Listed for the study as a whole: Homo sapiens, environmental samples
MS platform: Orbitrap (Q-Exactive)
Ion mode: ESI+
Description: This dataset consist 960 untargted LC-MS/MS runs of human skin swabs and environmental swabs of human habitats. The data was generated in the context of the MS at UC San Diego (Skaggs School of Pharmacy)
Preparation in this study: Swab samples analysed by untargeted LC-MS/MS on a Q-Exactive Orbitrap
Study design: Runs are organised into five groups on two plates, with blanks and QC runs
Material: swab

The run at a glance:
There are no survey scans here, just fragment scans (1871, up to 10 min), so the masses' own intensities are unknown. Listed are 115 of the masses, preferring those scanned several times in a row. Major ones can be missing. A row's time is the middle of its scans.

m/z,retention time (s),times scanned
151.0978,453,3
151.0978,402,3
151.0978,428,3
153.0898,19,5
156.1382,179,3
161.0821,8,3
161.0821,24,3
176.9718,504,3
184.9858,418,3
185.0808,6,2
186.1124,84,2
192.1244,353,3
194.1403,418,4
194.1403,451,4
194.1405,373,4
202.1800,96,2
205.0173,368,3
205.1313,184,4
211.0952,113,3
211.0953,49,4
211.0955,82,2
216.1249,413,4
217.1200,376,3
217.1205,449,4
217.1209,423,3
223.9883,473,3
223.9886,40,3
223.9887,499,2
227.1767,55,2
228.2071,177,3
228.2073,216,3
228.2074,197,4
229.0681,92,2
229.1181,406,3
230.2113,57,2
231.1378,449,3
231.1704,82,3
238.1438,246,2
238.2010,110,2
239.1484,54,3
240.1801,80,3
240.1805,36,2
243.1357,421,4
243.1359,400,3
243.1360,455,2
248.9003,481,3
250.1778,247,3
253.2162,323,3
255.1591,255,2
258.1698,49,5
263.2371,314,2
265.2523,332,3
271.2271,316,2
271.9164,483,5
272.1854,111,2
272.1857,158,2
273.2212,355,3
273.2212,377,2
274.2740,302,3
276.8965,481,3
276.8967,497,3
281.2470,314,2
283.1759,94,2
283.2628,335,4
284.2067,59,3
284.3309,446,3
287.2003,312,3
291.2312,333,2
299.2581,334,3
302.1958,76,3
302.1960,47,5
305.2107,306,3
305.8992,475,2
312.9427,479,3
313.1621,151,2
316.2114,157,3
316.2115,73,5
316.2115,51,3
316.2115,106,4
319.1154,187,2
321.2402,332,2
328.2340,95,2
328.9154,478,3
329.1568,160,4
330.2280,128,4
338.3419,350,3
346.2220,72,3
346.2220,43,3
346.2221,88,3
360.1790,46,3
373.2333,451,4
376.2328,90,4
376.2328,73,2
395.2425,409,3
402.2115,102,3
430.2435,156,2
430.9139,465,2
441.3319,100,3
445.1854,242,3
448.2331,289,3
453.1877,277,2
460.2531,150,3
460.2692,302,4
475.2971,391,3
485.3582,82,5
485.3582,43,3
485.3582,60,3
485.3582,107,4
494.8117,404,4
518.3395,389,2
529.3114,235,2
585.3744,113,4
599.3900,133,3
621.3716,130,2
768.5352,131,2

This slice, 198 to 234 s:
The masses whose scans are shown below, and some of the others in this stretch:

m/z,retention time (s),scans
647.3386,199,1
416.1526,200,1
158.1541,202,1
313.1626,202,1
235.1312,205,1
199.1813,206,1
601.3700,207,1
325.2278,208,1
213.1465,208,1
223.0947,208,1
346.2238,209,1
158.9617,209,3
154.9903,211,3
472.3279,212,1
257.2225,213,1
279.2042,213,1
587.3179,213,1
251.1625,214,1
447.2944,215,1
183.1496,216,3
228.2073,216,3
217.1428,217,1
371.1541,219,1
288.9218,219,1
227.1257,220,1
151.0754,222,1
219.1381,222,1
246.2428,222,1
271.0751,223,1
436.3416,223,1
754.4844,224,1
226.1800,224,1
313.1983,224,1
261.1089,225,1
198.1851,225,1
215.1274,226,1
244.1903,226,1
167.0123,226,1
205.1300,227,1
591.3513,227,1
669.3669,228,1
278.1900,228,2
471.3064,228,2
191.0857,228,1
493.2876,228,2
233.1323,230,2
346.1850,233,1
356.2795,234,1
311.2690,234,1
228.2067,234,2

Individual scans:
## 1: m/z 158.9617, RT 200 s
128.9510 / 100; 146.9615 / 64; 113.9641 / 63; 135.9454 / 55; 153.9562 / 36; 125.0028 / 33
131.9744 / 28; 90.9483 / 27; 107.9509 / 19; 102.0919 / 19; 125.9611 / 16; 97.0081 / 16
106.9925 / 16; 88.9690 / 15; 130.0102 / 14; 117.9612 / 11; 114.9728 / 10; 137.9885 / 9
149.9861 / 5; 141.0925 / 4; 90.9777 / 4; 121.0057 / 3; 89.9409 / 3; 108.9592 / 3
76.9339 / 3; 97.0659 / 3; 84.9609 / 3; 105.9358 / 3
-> Reads as salt cluster ion.

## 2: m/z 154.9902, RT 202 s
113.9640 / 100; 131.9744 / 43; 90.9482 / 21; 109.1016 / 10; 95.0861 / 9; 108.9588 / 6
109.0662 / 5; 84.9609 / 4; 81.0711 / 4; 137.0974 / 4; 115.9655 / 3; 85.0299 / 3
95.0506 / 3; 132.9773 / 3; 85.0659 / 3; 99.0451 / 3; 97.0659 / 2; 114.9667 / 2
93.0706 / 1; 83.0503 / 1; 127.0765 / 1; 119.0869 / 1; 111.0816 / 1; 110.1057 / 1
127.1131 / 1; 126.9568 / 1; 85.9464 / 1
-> Reads as iron adduct ion (FeC4H7N2O+).

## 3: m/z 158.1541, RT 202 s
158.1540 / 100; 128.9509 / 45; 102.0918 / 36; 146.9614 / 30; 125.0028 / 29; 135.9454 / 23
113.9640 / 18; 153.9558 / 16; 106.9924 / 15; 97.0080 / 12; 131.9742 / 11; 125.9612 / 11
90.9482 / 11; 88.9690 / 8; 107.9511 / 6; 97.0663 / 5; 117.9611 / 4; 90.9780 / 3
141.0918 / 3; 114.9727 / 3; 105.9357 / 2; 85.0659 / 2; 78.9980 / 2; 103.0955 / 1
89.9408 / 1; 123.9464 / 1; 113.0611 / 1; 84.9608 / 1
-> Ion formula probably C9H20NO+. Some main peaks are unassigned, so the spectrum may be mixed.

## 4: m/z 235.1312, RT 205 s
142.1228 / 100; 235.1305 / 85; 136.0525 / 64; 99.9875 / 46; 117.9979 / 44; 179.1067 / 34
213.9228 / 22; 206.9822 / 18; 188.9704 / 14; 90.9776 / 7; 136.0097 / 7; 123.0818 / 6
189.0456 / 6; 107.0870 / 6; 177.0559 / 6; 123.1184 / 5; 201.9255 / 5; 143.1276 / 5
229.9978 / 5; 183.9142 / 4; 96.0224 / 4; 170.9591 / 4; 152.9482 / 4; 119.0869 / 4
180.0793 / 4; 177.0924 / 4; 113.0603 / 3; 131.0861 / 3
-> Ion formula probably C12H20NaO3+. Another ion of the same compound would help confirm this. Some main peaks are unassigned, so the spectrum may be mixed.

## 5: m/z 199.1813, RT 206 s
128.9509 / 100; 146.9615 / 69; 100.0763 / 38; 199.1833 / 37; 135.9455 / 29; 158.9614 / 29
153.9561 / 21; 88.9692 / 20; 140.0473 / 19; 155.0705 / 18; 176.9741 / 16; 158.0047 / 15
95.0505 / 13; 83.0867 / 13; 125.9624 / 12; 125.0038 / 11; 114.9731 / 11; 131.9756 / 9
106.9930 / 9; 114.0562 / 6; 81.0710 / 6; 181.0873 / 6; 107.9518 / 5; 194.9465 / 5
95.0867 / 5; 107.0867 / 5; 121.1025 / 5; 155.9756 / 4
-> Ion formula probably C11H23N2O+. The call may need more than this one scan. Some main peaks are unassigned, so the spectrum may be mixed.

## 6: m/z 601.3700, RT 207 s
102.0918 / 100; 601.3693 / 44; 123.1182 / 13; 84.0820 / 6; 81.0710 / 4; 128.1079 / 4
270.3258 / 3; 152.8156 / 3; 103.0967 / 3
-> Fragments with one fitting formula: 102.0918 C5H12NO+. Formula candidates: C30H53N2O10+, score 0.15.

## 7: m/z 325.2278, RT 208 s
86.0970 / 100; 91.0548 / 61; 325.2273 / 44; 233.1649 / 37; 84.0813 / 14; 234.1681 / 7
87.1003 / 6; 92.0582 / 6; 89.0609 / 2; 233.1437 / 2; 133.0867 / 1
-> Composition C21H29N2O+; not identified further.
Fragment ions:
- 84.0813 C5H10N+
- 86.0970 C5H12N+
- 91.0548 C7H7+
- 233.1649 C14H21N2O+
- 325.2273 precursor

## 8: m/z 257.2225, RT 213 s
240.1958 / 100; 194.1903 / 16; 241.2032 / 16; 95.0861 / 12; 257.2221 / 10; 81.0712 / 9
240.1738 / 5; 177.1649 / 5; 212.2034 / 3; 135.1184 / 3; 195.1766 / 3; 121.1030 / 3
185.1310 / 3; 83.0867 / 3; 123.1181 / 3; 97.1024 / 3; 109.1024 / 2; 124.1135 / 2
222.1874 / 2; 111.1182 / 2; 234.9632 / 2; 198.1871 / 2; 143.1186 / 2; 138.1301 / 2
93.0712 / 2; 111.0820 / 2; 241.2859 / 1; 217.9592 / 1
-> Composition C14H29N2O2+; not identified further. Another ion of the same compound would help confirm this.
Fragment ions:
- 95.0861 C7H11+
- 177.1649 C13H21+
- 194.1903 C13H24N+
- 240.1958 C14H26NO2+
- 257.2221 precursor

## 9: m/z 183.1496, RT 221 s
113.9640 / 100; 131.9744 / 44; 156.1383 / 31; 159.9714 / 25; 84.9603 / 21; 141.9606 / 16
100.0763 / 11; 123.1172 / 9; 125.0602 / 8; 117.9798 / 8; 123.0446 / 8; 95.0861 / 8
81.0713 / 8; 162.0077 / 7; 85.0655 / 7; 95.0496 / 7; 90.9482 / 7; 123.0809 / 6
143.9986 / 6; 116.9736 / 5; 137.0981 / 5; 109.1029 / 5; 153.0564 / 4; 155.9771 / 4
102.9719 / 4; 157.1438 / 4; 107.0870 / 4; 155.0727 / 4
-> Ion formula probably C10H19N2O+. A better scan would help confirm this. Some main peaks are unassigned, so the spectrum may be mixed.

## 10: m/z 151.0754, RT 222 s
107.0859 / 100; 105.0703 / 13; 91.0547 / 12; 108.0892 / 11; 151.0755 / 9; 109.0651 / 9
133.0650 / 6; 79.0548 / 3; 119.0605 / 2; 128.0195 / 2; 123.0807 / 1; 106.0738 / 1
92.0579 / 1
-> Ion C9H11O2+, likely [M+H]+ of C9H10O2; structure open.
Fragment ions:
- 91.0547 C7H7+
- 105.0703 C8H9+
- 107.0859 C8H11+
- 109.0651 C7H9O+
- 133.0650 C9H9O+
- 151.0755 precursor
Chance of each structure for C9H10O2 [M+H]+:
- 3,4-Dimethylbenzoic acid, Cc1ccc(C(=O)O)cc1C, p=23%
- Hydrocinnamic acid, O=C(O)CCc1ccccc1, p=9%
- 3,5-dimethylbenzoic acid, Cc1cc(C)cc(C(=O)O)c1, p=8%
- 2,3-dimethylbenzoic acid, Cc1cccc(C(=O)O)c1C, p=7%
- 2,4-dimethylbenzoic acid, Cc1ccc(C(=O)O)c(C)c1, p=5%
- other, p=48%

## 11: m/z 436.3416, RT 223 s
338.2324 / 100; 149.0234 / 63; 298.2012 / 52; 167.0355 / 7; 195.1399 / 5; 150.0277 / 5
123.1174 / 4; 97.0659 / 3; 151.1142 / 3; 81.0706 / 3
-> Composition C26H46NO4+; not identified further.
Fragment ions:
- 149.0234 C8H5O3+
- 298.2012 C16H28NO4+
- 338.2324 C19H32NO4+

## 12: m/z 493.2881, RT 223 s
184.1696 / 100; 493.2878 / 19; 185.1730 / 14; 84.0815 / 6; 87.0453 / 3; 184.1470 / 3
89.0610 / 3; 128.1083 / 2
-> Ion formula probably C24H42N2NaO7+. A better scan would help confirm this.
Fragment ions:
- 84.0815 C5H10N+
- 184.1696 C11H22NO+
- 493.2878 precursor

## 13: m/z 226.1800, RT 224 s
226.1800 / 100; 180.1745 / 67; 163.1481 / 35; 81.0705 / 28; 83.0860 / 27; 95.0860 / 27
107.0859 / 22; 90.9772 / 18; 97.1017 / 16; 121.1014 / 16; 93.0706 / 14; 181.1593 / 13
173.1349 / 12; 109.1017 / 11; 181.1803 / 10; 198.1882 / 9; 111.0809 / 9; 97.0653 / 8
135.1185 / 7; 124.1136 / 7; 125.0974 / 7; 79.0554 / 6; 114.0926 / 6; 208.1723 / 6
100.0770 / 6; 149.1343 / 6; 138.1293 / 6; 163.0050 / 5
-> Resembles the [M+H-H2O]+ spectrum of Brassylic acid (O=C(O)CCCCCCCCCCCC(=O)O, m/z 227.1642); the precursor differs by +HN -O. That gives C13H24NO2+. The scaffold is a hypothesis.
Fragment ions:
- 79.0554 C6H7+
- 81.0705 C6H9+
- 83.0860 C6H11+
- 93.0706 C7H9+
- 95.0860 C7H11+
- 97.0653 C6H9O+
- 97.1017 C7H13+
- 107.0859 C8H11+
- 109.1017 C8H13+
- 111.0809 C7H11O+
- 114.0926 C6H12NO+
- 121.1014 C9H13+
- 163.1481 C12H19+
- 180.1745 C12H22N+
- 181.1593 C12H21O+
- 226.1800 precursor

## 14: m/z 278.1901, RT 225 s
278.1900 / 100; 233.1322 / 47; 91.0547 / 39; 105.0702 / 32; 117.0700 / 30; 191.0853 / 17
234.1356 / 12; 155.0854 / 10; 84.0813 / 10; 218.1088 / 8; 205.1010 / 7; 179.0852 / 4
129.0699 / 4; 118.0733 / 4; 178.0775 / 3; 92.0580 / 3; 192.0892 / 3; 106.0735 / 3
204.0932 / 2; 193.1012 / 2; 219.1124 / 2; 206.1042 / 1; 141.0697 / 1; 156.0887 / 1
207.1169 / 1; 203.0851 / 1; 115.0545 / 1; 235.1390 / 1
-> Neutral formula C20H23N ([M+H]+); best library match Amitriptyline, SMILES c1ccc2c(c1)CCc1ccccc1C2=CCCN(C)C.
Fragment ions:
- 84.0813 C5H10N+
- 91.0547 C7H7+ benzyl/tropylium
- 105.0702 C8H9+
- 115.0545 C9H7+
- 117.0700 C9H9+
- 129.0699 C10H9+
- 141.0697 C11H9+
- 155.0854 C12H11+
- 179.0852 C14H11+
- 191.0853 C15H11+
- 193.1012 C15H13+
- 205.1010 C16H13+ (*C=C1c2ccccc2CCc2ccccc21)
- 207.1169 C16H15+ (*C=C1c2ccccc2CCc2ccccc21)
- 218.1088 C17H14+•
- 233.1322 C18H17+
- 278.1900 precursor

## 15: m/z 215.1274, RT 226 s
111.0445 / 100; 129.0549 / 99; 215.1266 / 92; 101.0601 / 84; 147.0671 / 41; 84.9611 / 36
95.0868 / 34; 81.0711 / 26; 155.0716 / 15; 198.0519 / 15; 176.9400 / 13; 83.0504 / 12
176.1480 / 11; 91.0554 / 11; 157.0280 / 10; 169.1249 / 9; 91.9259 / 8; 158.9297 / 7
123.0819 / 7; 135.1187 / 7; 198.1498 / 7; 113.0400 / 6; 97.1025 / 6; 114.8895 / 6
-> Fragments with one fitting formula: 129.0549 C6H9O3+, 111.0445 C6H7O2+, 101.0601 C5H9O2+. Formula candidates: C11H19O4+, score 0.24.

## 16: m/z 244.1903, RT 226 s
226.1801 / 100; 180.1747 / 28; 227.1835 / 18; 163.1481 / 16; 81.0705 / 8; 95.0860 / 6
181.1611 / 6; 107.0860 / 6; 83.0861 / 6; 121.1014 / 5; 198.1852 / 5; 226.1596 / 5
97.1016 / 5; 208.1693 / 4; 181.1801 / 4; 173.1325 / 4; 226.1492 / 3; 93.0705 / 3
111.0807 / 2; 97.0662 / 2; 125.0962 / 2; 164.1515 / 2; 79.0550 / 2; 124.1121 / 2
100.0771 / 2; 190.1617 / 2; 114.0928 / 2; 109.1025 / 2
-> Ion C13H26NO3+, likely [M+H]+ of C13H25NO3; structure open. Class: Fatty Acyls.
Fragment ions:
- 81.0705 C6H9+
- 83.0861 C6H11+
- 95.0860 C7H11+
- 97.1016 C7H13+
- 107.0860 C8H11+
- 121.1014 C9H13+
- 163.1481 C12H19+
- 180.1747 C12H22N+
- 198.1852 C12H24NO+
- 208.1693 C13H22NO+
- 226.1801 C13H24NO2+
Chance of each structure for C13H25NO3 [M+H]+:
- 13-amino-13-oxotridecanoic acid, NC(=O)CCCCCCCCCCCC(=O)O (in silico), p=21%
- other, p=79%

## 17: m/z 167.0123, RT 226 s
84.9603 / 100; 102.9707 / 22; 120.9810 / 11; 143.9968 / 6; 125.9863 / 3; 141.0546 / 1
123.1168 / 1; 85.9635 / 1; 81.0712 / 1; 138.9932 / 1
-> Reads as calcium adduct ion (CaC5H7N2O2+).

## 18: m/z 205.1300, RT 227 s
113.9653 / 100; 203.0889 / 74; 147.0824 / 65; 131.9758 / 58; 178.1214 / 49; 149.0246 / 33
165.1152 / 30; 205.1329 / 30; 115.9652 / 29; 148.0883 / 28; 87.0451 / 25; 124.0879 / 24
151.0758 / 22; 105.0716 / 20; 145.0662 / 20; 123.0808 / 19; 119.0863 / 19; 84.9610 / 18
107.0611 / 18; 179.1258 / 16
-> Fragments with one fitting formula: 123.0808 C8H11O+.

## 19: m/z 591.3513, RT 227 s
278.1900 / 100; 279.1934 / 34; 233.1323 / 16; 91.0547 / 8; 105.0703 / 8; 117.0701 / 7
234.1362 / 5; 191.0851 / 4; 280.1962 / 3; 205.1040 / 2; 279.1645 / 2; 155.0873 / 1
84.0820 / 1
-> Fragments with one fitting formula: 117.0701 C9H9+, 105.0703 C8H9+, 91.0547 C7H7+.

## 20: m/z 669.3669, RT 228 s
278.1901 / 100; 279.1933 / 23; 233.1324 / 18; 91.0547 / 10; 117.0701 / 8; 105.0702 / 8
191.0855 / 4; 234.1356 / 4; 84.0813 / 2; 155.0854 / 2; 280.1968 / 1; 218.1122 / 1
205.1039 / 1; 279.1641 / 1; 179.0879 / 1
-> Composition C42H50N2NaO4+; not identified further.
Fragment ions:
- 91.0547 C7H7+
- 105.0702 C8H9+
- 117.0701 C9H9+
- 191.0855 C15H11+
- 233.1324 C18H17+
- 278.1901 C20H24N+
Chance of each structure for C21H25NO2 [2M+Na]+:
- CN(C)CCCC1(OC=O)c2ccccc2CCc2ccccc21 (in silico), p=15%
- other, p=85%

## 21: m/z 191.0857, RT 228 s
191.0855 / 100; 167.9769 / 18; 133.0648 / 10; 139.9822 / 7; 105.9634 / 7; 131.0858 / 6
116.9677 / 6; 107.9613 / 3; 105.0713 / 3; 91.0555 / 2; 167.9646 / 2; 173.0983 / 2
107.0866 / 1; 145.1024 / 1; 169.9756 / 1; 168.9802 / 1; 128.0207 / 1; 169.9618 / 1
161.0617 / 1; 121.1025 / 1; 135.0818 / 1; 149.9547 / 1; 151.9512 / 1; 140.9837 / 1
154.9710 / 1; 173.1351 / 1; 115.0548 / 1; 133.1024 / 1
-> Ion formula probably C15H11+. Possibly formed in the source.

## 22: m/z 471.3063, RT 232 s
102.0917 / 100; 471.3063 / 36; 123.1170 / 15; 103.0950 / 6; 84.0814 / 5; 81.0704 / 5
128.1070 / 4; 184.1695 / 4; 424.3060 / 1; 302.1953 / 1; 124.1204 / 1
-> Ion formula probably C24H43N2O7+.
Fragment ions:
- 81.0704 C6H9+
- 84.0814 C5H10N+
- 102.0917 C5H12NO+
- 123.1170 C9H15+
- 471.3063 precursor

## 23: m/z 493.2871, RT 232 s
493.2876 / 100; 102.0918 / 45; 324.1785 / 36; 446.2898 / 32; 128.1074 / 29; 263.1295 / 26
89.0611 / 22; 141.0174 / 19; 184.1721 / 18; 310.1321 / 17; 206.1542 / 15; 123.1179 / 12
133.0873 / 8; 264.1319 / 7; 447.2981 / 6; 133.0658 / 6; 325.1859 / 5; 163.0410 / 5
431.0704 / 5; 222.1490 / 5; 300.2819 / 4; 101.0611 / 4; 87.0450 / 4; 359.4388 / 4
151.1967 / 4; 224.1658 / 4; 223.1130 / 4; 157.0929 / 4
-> Ion C24H42N2NaO7+, likely [M+Na]+ of C24H42N2O7; structure open.
Fragment ions:
- 87.0450 C4H7O2+
- 102.0918 C5H12NO+
- 123.1179 C9H15+
- 128.1074 C7H14NO+
- 133.0658 C9H9O+
- 206.1542 C13H20NO+
- 222.1490 C13H20NO2+
- 223.1130 C16H15O+
- 224.1658 C13H22NO2+
- 263.1295 C15H19O4+
- 324.1785 C15H27NNaO5+
- 493.2876 precursor

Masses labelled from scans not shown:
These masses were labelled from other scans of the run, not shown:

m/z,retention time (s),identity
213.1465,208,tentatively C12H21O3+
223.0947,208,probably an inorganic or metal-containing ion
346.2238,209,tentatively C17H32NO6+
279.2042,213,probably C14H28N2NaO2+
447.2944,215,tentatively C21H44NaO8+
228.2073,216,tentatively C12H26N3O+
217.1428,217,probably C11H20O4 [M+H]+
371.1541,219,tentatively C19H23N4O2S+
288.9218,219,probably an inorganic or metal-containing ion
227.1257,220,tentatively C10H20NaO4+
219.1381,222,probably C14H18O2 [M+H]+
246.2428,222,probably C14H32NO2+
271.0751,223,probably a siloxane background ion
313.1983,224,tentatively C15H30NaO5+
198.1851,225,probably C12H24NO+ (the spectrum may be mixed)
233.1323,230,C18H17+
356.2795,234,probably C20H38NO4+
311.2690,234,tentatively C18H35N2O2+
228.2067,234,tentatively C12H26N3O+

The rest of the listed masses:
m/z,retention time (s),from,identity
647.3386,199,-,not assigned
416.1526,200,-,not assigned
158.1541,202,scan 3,tentatively C9H20NO+ (the spectrum may be mixed)
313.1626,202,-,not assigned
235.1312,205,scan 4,tentatively C12H20NaO3+ (the spectrum may be mixed)
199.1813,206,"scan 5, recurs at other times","tentatively C11H23N2O+ (the spectrum may be mixed) (perhaps background, or a peak's tail)"
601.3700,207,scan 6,not assigned
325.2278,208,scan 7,C21H29N2O+
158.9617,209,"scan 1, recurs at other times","probably a salt cluster ion (perhaps background, or a peak's tail)"
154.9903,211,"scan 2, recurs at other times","probably an iron adduct ion (perhaps background, or a peak's tail)"
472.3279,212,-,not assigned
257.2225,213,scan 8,probably C14H29N2O2+
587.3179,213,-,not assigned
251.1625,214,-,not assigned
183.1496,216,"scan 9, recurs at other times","tentatively C10H19N2O+ (the spectrum may be mixed) (perhaps background, or a peak's tail)"
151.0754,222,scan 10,probably C9H10O2 [M+H]+
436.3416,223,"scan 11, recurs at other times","C26H46NO4+ (perhaps background, or a peak's tail)"
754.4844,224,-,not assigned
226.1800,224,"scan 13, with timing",probably [M+H-H2O]+ of the molecule that gives 244.1903 (C13H25NO3)
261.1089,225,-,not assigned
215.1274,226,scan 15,not assigned
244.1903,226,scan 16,probably C13H25NO3 [M+H]+
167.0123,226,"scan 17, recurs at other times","probably a calcium adduct ion (perhaps background, or a peak's tail)"
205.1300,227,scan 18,not assigned
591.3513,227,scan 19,not assigned
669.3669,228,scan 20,C42H50N2NaO4+
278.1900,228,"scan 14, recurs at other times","putatively Amitriptyline, C20H23N [M+H]+ (perhaps background, or a peak's tail)"
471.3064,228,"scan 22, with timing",probably [M+H]+ of the molecule that gives 493.2876 (C24H42N2O7)
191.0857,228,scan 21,tentatively C15H11+
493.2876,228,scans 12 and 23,probably C24H42N2O7 [M+Na]+
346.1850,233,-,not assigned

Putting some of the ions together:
- At 226 s, 2 masses probably come from one molecule, C13H25NO3: 244.1903 [M+H]+ and 226.1800 [M+H-H2O]+.
- At 228 s, 2 masses probably come from one molecule, C24H42N2O7: 493.2876 [M+Na]+ and 471.3064 [M+H]+.